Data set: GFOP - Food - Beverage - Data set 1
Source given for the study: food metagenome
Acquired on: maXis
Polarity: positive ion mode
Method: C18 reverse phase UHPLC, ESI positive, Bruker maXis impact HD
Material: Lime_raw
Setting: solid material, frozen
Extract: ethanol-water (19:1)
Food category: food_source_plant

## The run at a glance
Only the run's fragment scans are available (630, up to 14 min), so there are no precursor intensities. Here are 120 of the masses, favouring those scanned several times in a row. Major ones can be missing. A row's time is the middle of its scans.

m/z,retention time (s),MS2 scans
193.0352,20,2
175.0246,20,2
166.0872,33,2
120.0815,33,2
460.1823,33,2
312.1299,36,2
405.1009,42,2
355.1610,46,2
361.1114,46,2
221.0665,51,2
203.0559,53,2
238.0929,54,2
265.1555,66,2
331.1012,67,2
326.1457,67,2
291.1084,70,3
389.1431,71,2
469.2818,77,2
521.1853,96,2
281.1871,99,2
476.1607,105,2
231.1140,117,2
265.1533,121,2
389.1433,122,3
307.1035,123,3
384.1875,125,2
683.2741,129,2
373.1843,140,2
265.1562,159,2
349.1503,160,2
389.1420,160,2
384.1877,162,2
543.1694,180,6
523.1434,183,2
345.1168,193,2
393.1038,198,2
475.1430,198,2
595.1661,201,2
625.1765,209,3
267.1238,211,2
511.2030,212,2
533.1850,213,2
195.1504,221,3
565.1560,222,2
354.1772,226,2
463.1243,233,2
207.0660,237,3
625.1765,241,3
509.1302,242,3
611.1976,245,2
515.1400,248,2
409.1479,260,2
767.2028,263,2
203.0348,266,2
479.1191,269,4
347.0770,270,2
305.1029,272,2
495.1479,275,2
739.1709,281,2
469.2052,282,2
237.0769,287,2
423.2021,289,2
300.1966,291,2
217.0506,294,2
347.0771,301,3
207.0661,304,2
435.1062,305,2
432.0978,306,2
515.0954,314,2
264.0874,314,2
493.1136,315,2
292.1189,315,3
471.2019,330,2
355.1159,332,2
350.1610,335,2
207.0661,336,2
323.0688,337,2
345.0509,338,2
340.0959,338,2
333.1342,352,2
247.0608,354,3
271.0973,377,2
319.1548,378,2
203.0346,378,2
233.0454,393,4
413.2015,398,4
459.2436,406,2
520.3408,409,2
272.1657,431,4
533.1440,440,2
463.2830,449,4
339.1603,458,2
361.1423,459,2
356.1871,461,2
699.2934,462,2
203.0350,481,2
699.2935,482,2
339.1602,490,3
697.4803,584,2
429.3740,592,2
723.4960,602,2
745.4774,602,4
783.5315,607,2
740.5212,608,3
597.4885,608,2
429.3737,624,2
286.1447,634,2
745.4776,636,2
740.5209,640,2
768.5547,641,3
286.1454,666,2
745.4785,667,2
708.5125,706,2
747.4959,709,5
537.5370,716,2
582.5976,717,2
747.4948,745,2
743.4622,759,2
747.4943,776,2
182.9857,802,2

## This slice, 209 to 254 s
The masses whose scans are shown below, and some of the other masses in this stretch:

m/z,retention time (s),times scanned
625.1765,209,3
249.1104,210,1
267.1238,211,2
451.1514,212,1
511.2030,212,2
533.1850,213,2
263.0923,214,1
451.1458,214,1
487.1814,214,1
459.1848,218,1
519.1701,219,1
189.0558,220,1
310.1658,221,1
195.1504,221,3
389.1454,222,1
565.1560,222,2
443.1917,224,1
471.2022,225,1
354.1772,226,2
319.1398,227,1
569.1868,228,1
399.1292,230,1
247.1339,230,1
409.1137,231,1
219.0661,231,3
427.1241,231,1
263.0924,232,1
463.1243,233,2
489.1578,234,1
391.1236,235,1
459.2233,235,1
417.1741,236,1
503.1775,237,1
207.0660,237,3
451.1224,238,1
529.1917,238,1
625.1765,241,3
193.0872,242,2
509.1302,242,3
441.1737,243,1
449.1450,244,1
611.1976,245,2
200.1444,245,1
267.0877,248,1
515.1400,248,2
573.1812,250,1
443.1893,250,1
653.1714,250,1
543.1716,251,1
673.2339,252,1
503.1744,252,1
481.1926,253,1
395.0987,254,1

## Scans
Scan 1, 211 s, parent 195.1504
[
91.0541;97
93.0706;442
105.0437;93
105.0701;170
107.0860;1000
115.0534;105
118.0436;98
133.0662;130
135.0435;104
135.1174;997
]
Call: Composition C11H19N2O+; not identified further. (p = 0.97).
Fragment ions:
- 91.0541 C7H7+
- 93.0706 C7H9+
- 105.0701 C8H9+ (loss of C3H10N2O)
- 107.0860 C8H11+ (loss of C3H8N2O)
- 135.1174 C10H15+ (loss of CH4N2O)

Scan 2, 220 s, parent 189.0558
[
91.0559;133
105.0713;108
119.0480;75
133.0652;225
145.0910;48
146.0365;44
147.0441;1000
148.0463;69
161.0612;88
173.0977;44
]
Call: Composition C11H9O3+; not identified further. (p = 1.00).
Fragment ions:
- 105.0713 C8H9+ (loss of C3O3)
- 133.0652 C9H9O+ (loss of C2O2)
- 147.0441 C9H7O2+ (loss of C2H2O)
- 161.0612 C10H9O2+ (loss of CO)

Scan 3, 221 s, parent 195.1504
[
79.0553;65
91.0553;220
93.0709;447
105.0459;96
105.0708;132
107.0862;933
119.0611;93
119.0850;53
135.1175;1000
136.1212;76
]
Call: Composition C11H19N2O+; not identified further. (p = 0.97).
Fragment ions:
- 79.0553 C6H7+
- 91.0553 C7H7+
- 93.0709 C7H9+
- 105.0459 C6H5N2+
- 105.0708 C8H9+ (loss of C3H10N2O)
- 107.0862 C8H11+ (loss of C3H8N2O)
- 135.1175 C10H15+ (loss of CH4N2O)

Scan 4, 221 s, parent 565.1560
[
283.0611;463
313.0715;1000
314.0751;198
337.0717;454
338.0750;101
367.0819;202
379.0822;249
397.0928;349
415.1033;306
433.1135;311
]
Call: Likely formula C26H28O14 ([M+H]+, ion C26H29O14+). (p = 0.94).
Possible structures for C26H28O14 [M+H]+ (probability):
- O=c1cc(-c2ccc(O)cc2)oc2c(C3OC(CO)C(O)C(O)C3OC3OCC(O)C(O)C3O)c(O)cc(O)c12, p=0.34
- Isovitexin 2''-O-arabinoside, O=c1cc(-c2ccc(O)cc2)oc2cc(O)c(C3OC(CO)C(O)C(O)C3OC3OCC(O)C(O)C3O)c(O)c12, p=0.13
- something else, p=0.53
Fragment ions:
- 283.0611 C16H11O5+
- 313.0715 C17H13O6+
- 337.0717 C19H13O6+
- 367.0819 C20H15O7+
- 397.0928 C21H17O8+
- 415.1033 C21H19O9+
- 433.1135 C21H21O10+

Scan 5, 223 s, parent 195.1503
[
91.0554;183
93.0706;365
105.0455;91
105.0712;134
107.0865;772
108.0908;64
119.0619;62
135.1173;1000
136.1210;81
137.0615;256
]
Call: Composition C11H19N2O+; not identified further. (p = 0.97).
Fragment ions:
- 91.0554 C7H7+
- 93.0706 C7H9+
- 105.0455 C6H5N2+
- 105.0712 C8H9+ (loss of C3H10N2O)
- 107.0865 C8H11+ (loss of C3H8N2O)
- 135.1173 C10H15+ (loss of CH4N2O)

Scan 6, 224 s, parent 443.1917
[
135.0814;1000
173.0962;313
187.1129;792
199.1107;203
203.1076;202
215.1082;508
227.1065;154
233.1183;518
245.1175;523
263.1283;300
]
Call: Likely formula C21H30O10 ([M+H]+, ion C21H31O10+). (p = 0.98).
Possible structures for C21H30O10 [M+H]+ (probability):
- CC(C=CC1(O)C(C)=CC(=O)CC1(C)COC1OC(CO)C(O)C(O)C1O)=CC(=O)O, p=0.08
- CC(C=CC1(O)C(COC2OC(CO)C(O)C(O)C2O)=CC(=O)CC1(C)C)=CC(=O)O, p=0.05
- something else, p=0.87
Fragment ions:
- 135.0814 C9H11O+
- 173.0962 C12H13O+
- 187.1129 C13H15O+
- 203.1076 C13H15O2+
- 215.1082 C14H15O2+
- 227.1065 C15H15O2+
- 233.1183 C14H17O3+
- 245.1175 C15H17O3+
- 263.1283 C15H19O4+

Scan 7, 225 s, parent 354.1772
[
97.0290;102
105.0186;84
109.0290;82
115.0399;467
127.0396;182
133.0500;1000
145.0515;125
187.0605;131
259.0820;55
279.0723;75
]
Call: Low-mass fragments fit 115.0399 C5H7O3+, 105.0186 C3H5O4+.

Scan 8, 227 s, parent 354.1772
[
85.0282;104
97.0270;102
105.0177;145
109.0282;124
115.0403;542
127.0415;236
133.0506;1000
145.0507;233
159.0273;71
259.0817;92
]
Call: Low-mass fragments fit 115.0403 C5H7O3+, 105.0177 C3H5O4+, 85.0282 C4H5O2+.

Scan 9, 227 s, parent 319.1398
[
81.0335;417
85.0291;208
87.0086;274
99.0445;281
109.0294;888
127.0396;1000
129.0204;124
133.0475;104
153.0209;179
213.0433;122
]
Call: Composition C14H23O8+; not identified further. (p = 1.00).
Fragment ions:
- 81.0335 C5H5O+
- 85.0291 C4H5O2+
- 87.0086 C3H3O3+
- 99.0445 C5H7O2+
- 109.0294 C6H5O2+
- 127.0396 C6H7O3+

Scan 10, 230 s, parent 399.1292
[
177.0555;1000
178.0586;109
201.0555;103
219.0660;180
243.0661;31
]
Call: Likely formula C18H22O10 ([M+H]+, ion C18H23O10+). (p = 0.98).
Possible structures for C18H22O10 [M+H]+ (probability):
- Picraquassioside A, COc1c(CCC(=O)O)c(OC2OC(CO)C(O)C(O)C2O)cc2occc12, p=0.07
- COc1cc2occc2c(OC2OC(CO)C(O)C(O)C2O)c1CCC(=O)O, p=0.04
- something else, p=0.89
Fragment ions:
- 177.0555 C10H9O3+
- 201.0555 C12H9O3+
- 219.0660 C12H11O4+

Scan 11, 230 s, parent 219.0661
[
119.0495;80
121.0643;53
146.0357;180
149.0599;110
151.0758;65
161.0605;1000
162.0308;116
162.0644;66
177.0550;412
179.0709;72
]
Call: Composition C12H11O4+; not identified further. (p = 0.99).
Fragment ions:
- 119.0495 C8H7O+
- 149.0599 C9H9O2+ (loss of C3H2O2)
- 161.0605 C10H9O2+ (loss of C2H2O2)
- 177.0550 C10H9O3+ (loss of C2H2O)

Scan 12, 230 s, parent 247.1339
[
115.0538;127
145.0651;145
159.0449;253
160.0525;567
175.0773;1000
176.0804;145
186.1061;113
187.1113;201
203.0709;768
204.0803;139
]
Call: Composition C15H19O3+; not identified further. (p = 0.99).
Fragment ions:
- 115.0538 C9H7+
- 145.0651 C10H9O+
- 159.0449 C10H7O2+ (loss of C5H12O)
- 160.0525 C10H8O2+•
- 175.0773 C11H11O2+ (loss of C4H8O)
- 186.1061 C13H14O+•
- 203.0709 C12H11O3+ (loss of C3H8)
- 204.0803 C12H12O3+•

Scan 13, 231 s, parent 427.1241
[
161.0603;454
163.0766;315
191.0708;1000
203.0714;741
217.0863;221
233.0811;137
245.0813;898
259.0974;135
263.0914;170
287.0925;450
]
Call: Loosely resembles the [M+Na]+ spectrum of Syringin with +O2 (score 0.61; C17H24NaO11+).

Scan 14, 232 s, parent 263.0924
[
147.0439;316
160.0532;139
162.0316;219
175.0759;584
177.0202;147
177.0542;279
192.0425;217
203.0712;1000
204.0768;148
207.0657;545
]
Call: Composition C14H15O5+; not identified further. (p = 1.00).
Fragment ions:
- 147.0439 C9H7O2+
- 160.0532 C10H8O2+•
- 162.0316 C9H6O3+•
- 175.0759 C11H11O2+ (loss of C3H4O3)
- 177.0202 C9H5O4+ (loss of C5H10O)
- 192.0425 C10H8O4+•
- 203.0712 C12H11O3+ (loss of C2H4O2)
- 207.0657 C11H11O4+ (loss of C3H4O)

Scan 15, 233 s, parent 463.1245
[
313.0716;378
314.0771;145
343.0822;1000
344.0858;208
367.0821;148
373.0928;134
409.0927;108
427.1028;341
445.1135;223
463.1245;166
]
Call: Formula C22H22O11, ion [M+H]+. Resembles Scoparin (C1(O)C(CO)OC(c2c(O)cc(O)c3c(=O)cc(-c4ccc(O)c(OC)c4)oc23)C(O)C1O) but not peak for peak; possibly an isomer. Alternative with the same formula: Isoscoparin (COc1cc(-c2cc(=O)c3c(O)c(C4OC(CO)C(O)C(O)C4O)c(O)cc3o2)ccc1O). Compound class: Flavonoids.
Fragment ions:
- 313.0716 C17H13O6+
- 343.0822 C18H15O7+
- 367.0821 C20H15O7+
- 373.0928 C19H17O8+ (loss of C3H6O3)
- 409.0927 C22H17O8+ (loss of 3 H2O)
- 427.1028 C22H19O9+ (loss of 2 H2O)
- 445.1135 C22H21O10+ (loss of H2O)
- 463.1245 precursor

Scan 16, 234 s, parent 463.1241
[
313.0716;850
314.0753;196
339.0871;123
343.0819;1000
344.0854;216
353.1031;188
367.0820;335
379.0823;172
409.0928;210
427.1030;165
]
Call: Level 2: Isoscoparin | C22H22O11 | [M+H]+ | COc1cc(-c2cc(=O)c3c(O)c(C4OC(CO)C(O)C(O)C4O)c(O)cc3o2)ccc1O Alternative with the same formula: Swertiajaponin (COc1cc2oc(-c3ccc(O)c(O)c3)cc(=O)c2c(O)c1C1OC(CO)C(O)C(O)C1O). (Phenylpropanoids and polyketides > Flavonoids).
Fragment ions:
- 313.0716 C17H13O6+
- 339.0871 C19H15O6+
- 343.0819 C18H15O7+
- 353.1031 C20H17O6+
- 367.0820 C20H15O7+
- 379.0823 C21H15O7+
- 409.0928 C22H17O8+ (loss of 3 H2O)
- 427.1030 C22H19O9+ (loss of 2 H2O)

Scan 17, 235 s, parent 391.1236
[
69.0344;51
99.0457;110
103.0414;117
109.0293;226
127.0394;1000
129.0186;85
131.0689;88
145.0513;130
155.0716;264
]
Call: Low-mass fragments fit 155.0716 C8H11O3+, 109.0293 C6H5O2+, 69.0344 C4H5O+.

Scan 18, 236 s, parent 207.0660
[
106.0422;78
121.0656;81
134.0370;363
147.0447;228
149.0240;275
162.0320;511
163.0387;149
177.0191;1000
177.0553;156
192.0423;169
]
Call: Composition C11H11O4+; not identified further. (p = 1.00).
Fragment ions:
- 121.0656 C8H9O+ (loss of C3H2O3)
- 134.0370 C8H6O2+•
- 147.0447 C9H7O2+ (loss of C2H4O2)
- 149.0240 C8H5O3+ (loss of C3H6O)
- 162.0320 C9H6O3+•
- 177.0191 C9H5O4+ (loss of C2H6)
- 177.0553 C10H9O3+ (loss of CH2O)
- 192.0423 C10H8O4+•

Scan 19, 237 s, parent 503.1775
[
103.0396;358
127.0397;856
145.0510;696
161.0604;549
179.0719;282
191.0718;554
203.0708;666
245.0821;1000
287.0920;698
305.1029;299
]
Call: Likely formula C22H30O13 ([M+H]+, ion C22H31O13+). (p = 0.76).
Fragment ions:
- 103.0396 C4H7O3+
- 127.0397 C6H7O3+
- 145.0510 C6H9O4+
- 161.0604 C10H9O2+
- 179.0719 C10H11O3+
- 191.0718 C11H11O3+
- 203.0708 C12H11O3+
- 245.0821 C14H13O4+
- 305.1029 C16H17O6+

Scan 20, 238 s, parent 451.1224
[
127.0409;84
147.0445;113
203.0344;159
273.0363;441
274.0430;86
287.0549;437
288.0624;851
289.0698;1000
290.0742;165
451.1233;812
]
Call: Likely formula C19H24O11 ([M+Na]+, ion C19H24NaO11+). (p = 0.96).
Possible structures for C19H24O11 [M+Na]+ (probability):
- Picraquassioside B, COc1c(CCC(=O)O)c(OC2OC(CO)C(O)C(O)C2O)c(OC)c2occc12, p=0.45
- COc1coc(CCC(=O)O)c2c(OC)c(OC3OC(CO)C(O)C(O)C3O)cc1-2, p=0.09
- COC(=O)CCc1c(OC2OC(CO)C(O)C(O)C2O)c(OC)c2occc2c1O (in silico), p=0.04
- something else, p=0.42
Fragment ions:
- 147.0445 C9H7O2+
- 203.0344 C11H7O4+
- 287.0549 C13H12NaO6+
- 288.0624 C13H13NaO6+•
- 289.0698 C13H14NaO6+
- 451.1233 precursor

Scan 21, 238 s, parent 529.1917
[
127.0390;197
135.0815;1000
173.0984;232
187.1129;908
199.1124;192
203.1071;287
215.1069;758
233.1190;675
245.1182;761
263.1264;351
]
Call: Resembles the [M+H]+ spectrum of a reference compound (CC(C=CC1(O)C(C)=CC(=O)CC1(C)COC1OC(CO)C(O)C(O)C1O)=CC(=O)O, m/z 443.1912); the precursor differs by +C3H2O3. Ion C24H33O13+, neutral C24H32O13. Treat the relationship as a lead only.
Fragment ions:
- 135.0815 C9H11O+
- 187.1129 C13H15O+
- 199.1124 C14H15O+
- 203.1071 C13H15O2+
- 215.1069 C14H15O2+
- 233.1190 C14H17O3+
- 245.1182 C15H17O3+

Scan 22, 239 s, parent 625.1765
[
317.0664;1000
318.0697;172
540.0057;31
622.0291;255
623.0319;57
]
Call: C28H32O16, seen as [M+H]+. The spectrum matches isorhamnetin-3-O-rutinoside, COc1cc(-c2oc3cc(O)cc(O)c3c(=O)c2OC2OC(COC3OC(C)C(O)C(O)C3O)C(O)C(O)C2O)ccc1O (MSI level 2). The isomer Isorhamnetin 3-O-neohesperidoside (COc1cc(-c2oc3cc(O)cc(O)c3c(=O)c2OC2OC(CO)C(O)C(O)C2OC2OC(C)C(O)C(O)C2O)ccc1O) fits about as well. Belongs to Phenylpropanoids and polyketides / Flavonoids.
Fragment ions:
- 317.0664 C16H13O7+

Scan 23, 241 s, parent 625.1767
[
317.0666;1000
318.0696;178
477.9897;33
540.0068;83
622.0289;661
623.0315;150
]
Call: Composition C28H33O16+; not identified further. (p = 0.95). Likely class: Flavonoids. A better scan would help confirm this.
Fragment ions:
- 317.0666 C16H13O7+

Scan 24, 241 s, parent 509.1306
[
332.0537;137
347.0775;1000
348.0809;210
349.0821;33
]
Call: Likely formula C23H24O13 ([M+H]+, ion C23H25O13+). (p = 0.98).
Fragment ions:
- 332.0537 C16H12O8+•
- 347.0775 C17H15O8+

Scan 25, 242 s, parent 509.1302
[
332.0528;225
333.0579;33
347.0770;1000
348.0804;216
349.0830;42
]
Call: Likely formula C23H24O13 ([M+H]+, ion C23H25O13+). (p = 0.98). Likely class: Flavonoids.
Fragment ions:
- 332.0528 C16H12O8+•
- 347.0770 C17H15O8+

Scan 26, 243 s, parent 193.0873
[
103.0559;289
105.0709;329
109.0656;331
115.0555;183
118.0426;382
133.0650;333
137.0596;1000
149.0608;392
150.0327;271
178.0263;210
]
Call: Composition C11H13O3+; not identified further. (p = 1.00).
Possible structures for C11H14O4 [M+H-H2O]+ (probability):
- Sinapyl alcohol, COc1cc(C=CCO)cc(OC)c1O, p=0.14
- 2-(3-hydroxyprop-1-enyl)-3,5-dimethoxyphenol, COc1cc(O)c(C=CCO)c(OC)c1, p=0.03
- 4-[(E)-3-hydroxy-3-methoxyprop-1-enyl]-2-methoxyphenol, COc1cc(C=CC(O)OC)ccc1O, p=0.03
- something else, p=0.80
Fragment ions:
- 105.0709 C8H9+ (loss of C3H4O3)
- 109.0656 C7H9O+ (loss of C4H4O2)
- 115.0555 C9H7+ (loss of C2H6O3)
- 118.0426 C8H6O+•
- 133.0650 C9H9O+ (loss of C2H4O2)
- 137.0596 C8H9O2+ (loss of C3H4O)
- 149.0608 C9H9O2+ (loss of C2H4O)
- 150.0327 C8H6O3+•

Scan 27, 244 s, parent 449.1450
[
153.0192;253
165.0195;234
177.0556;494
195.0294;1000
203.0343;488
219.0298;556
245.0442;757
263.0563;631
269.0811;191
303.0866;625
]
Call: Likely formula C22H24O10 ([M+H]+, ion C22H25O10+). (p = 0.97).
Fragment ions:
- 153.0192 C7H5O4+
- 165.0195 C8H5O4+
- 177.0556 C10H9O3+
- 195.0294 C9H7O5+
- 203.0343 C11H7O4+
- 219.0298 C11H7O5+
- 245.0442 C13H9O5+
- 263.0563 C13H11O6+
- 269.0811 C16H13O4+
- 303.0866 C16H15O6+

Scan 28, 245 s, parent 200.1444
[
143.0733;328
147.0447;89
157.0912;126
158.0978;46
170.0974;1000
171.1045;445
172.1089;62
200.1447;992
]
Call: Likely formula C14H17N ([M+H]+, ion C14H18N+). (p = 0.97). Likely class: Quinolines and derivatives.
Fragment ions:
- 143.0733 C10H9N+•
- 158.0978 C11H12N+ (loss of C3H6)
- 170.0974 C12H12N+ (loss of C2H6)
- 171.1045 C12H13N+•
- 200.1447 precursor

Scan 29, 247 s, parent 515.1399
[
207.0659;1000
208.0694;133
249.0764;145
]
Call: Composition C22H27O14+; not identified further. (p = 0.97).
Fragment ions:
- 207.0659 C11H11O4+
- 249.0764 C13H13O5+

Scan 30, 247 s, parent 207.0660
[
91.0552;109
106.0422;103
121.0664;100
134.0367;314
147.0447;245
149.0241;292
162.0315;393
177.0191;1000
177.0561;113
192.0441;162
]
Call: Composition C11H11O4+; not identified further. (p = 1.00).
Fragment ions:
- 91.0552 C7H7+
- 106.0422 C7H6O+•
- 121.0664 C8H9O+ (loss of C3H2O3)
- 134.0367 C8H6O2+•
- 147.0447 C9H7O2+ (loss of C2H4O2)
- 149.0241 C8H5O3+ (loss of C3H6O)
- 162.0315 C9H6O3+•
- 177.0191 C9H5O4+ (loss of C2H6)
- 177.0561 C10H9O3+ (loss of CH2O)

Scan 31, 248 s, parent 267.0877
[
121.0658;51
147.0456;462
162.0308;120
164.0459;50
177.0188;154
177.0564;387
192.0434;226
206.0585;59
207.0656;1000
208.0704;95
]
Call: Likely formula C13H14O6 ([M+H]+, ion C13H15O6+). (p = 0.95).
Fragment ions:
- 121.0658 C8H9O+
- 147.0456 C9H7O2+
- 177.0188 C9H5O4+ (loss of C4H10O2)
- 177.0564 C10H9O3+ (loss of C3H6O3)
- 192.0434 C10H8O4+•
- 207.0656 C11H11O4+ (loss of C2H4O2)

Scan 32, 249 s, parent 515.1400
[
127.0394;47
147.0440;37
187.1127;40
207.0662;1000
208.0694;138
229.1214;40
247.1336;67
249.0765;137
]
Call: Composition C22H27O14+; not identified further. (p = 0.97).
Fragment ions:
- 127.0394 C6H7O3+
- 207.0662 C11H11O4+
- 247.1336 C15H19O3+
- 249.0765 C13H13O5+

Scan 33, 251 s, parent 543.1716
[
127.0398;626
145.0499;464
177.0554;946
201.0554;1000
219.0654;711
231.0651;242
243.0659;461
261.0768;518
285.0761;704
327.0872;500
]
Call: Likely formula C24H30O14 ([M+H]+, ion C24H31O14+). (p = 0.95).
Fragment ions:
- 127.0398 C6H7O3+
- 145.0499 C6H9O4+
- 177.0554 C10H9O3+
- 201.0554 C12H9O3+
- 219.0654 C12H11O4+
- 231.0651 C13H11O4+
- 243.0659 C14H11O4+
- 261.0768 C14H13O5+
- 285.0761 C16H13O5+

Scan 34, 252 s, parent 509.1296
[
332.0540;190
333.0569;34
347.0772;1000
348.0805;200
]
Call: Likely formula C23H24O13 ([M+H]+, ion C23H25O13+). (p = 0.98). Likely class: Flavonoids.
Fragment ions:
- 332.0540 C16H12O8+•
- 347.0772 C17H15O8+

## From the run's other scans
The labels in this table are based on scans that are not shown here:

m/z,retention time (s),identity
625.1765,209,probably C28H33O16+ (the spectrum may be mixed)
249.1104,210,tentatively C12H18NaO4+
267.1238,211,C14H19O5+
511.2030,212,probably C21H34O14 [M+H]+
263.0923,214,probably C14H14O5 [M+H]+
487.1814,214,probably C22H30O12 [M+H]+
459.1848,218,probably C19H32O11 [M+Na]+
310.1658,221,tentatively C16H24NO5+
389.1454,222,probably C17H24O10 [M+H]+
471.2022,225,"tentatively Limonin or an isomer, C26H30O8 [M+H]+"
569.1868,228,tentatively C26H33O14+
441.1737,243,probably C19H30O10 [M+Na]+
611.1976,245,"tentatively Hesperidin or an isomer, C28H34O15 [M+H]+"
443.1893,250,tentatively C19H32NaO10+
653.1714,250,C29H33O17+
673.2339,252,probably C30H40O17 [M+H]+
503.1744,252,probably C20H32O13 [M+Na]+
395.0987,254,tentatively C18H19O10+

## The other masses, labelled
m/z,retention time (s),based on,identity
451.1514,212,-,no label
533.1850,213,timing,probably [M+Na]+ of the molecule that gives 511.2030 (C21H34O14)
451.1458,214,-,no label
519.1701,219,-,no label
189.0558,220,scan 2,C11H9O3+
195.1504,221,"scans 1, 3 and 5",C11H19N2O+
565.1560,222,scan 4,probably C26H28O14 [M+H]+
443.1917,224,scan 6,probably C21H30O10 [M+H]+
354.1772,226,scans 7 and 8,no label
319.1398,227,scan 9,C14H23O8+
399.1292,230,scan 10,probably C18H22O10 [M+H]+
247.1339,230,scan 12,C15H19O3+
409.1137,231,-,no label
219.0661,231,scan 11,C12H11O4+
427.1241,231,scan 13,no label
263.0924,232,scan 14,C14H15O5+
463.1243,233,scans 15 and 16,"putatively Isoscoparin or an isomer, C22H22O11 [M+H]+"
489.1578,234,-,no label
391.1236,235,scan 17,no label
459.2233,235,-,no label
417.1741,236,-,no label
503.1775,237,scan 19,probably C22H30O13 [M+H]+
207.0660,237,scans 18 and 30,C11H11O4+
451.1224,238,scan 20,probably C19H24O11 [M+Na]+
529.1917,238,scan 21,probably C24H32O13 [M+H]+
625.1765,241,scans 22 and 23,"putatively isorhamnetin-3-O-rutinoside or an isomer, C28H32O16 [M+H]+"
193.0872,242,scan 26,C11H13O3+
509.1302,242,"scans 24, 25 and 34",probably C23H24O13 [M+H]+
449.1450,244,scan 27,probably C22H24O10 [M+H]+
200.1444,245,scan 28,probably C14H17N [M+H]+
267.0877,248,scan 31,probably C13H14O6 [M+H]+
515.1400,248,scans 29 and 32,C22H27O14+
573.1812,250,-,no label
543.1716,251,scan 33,probably C24H30O14 [M+H]+
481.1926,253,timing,probably [M+H]+ of the molecule that gives 503.1744 (C20H32O13)

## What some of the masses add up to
- At 212 s, 2 masses probably come from one molecule, C21H34O14: 511.2030 [M+H]+ and 533.1850 [M+Na]+.
- At 252 s, 2 masses probably come from one molecule, C20H32O13: 503.1744 [M+Na]+ and 481.1926 [M+H]+.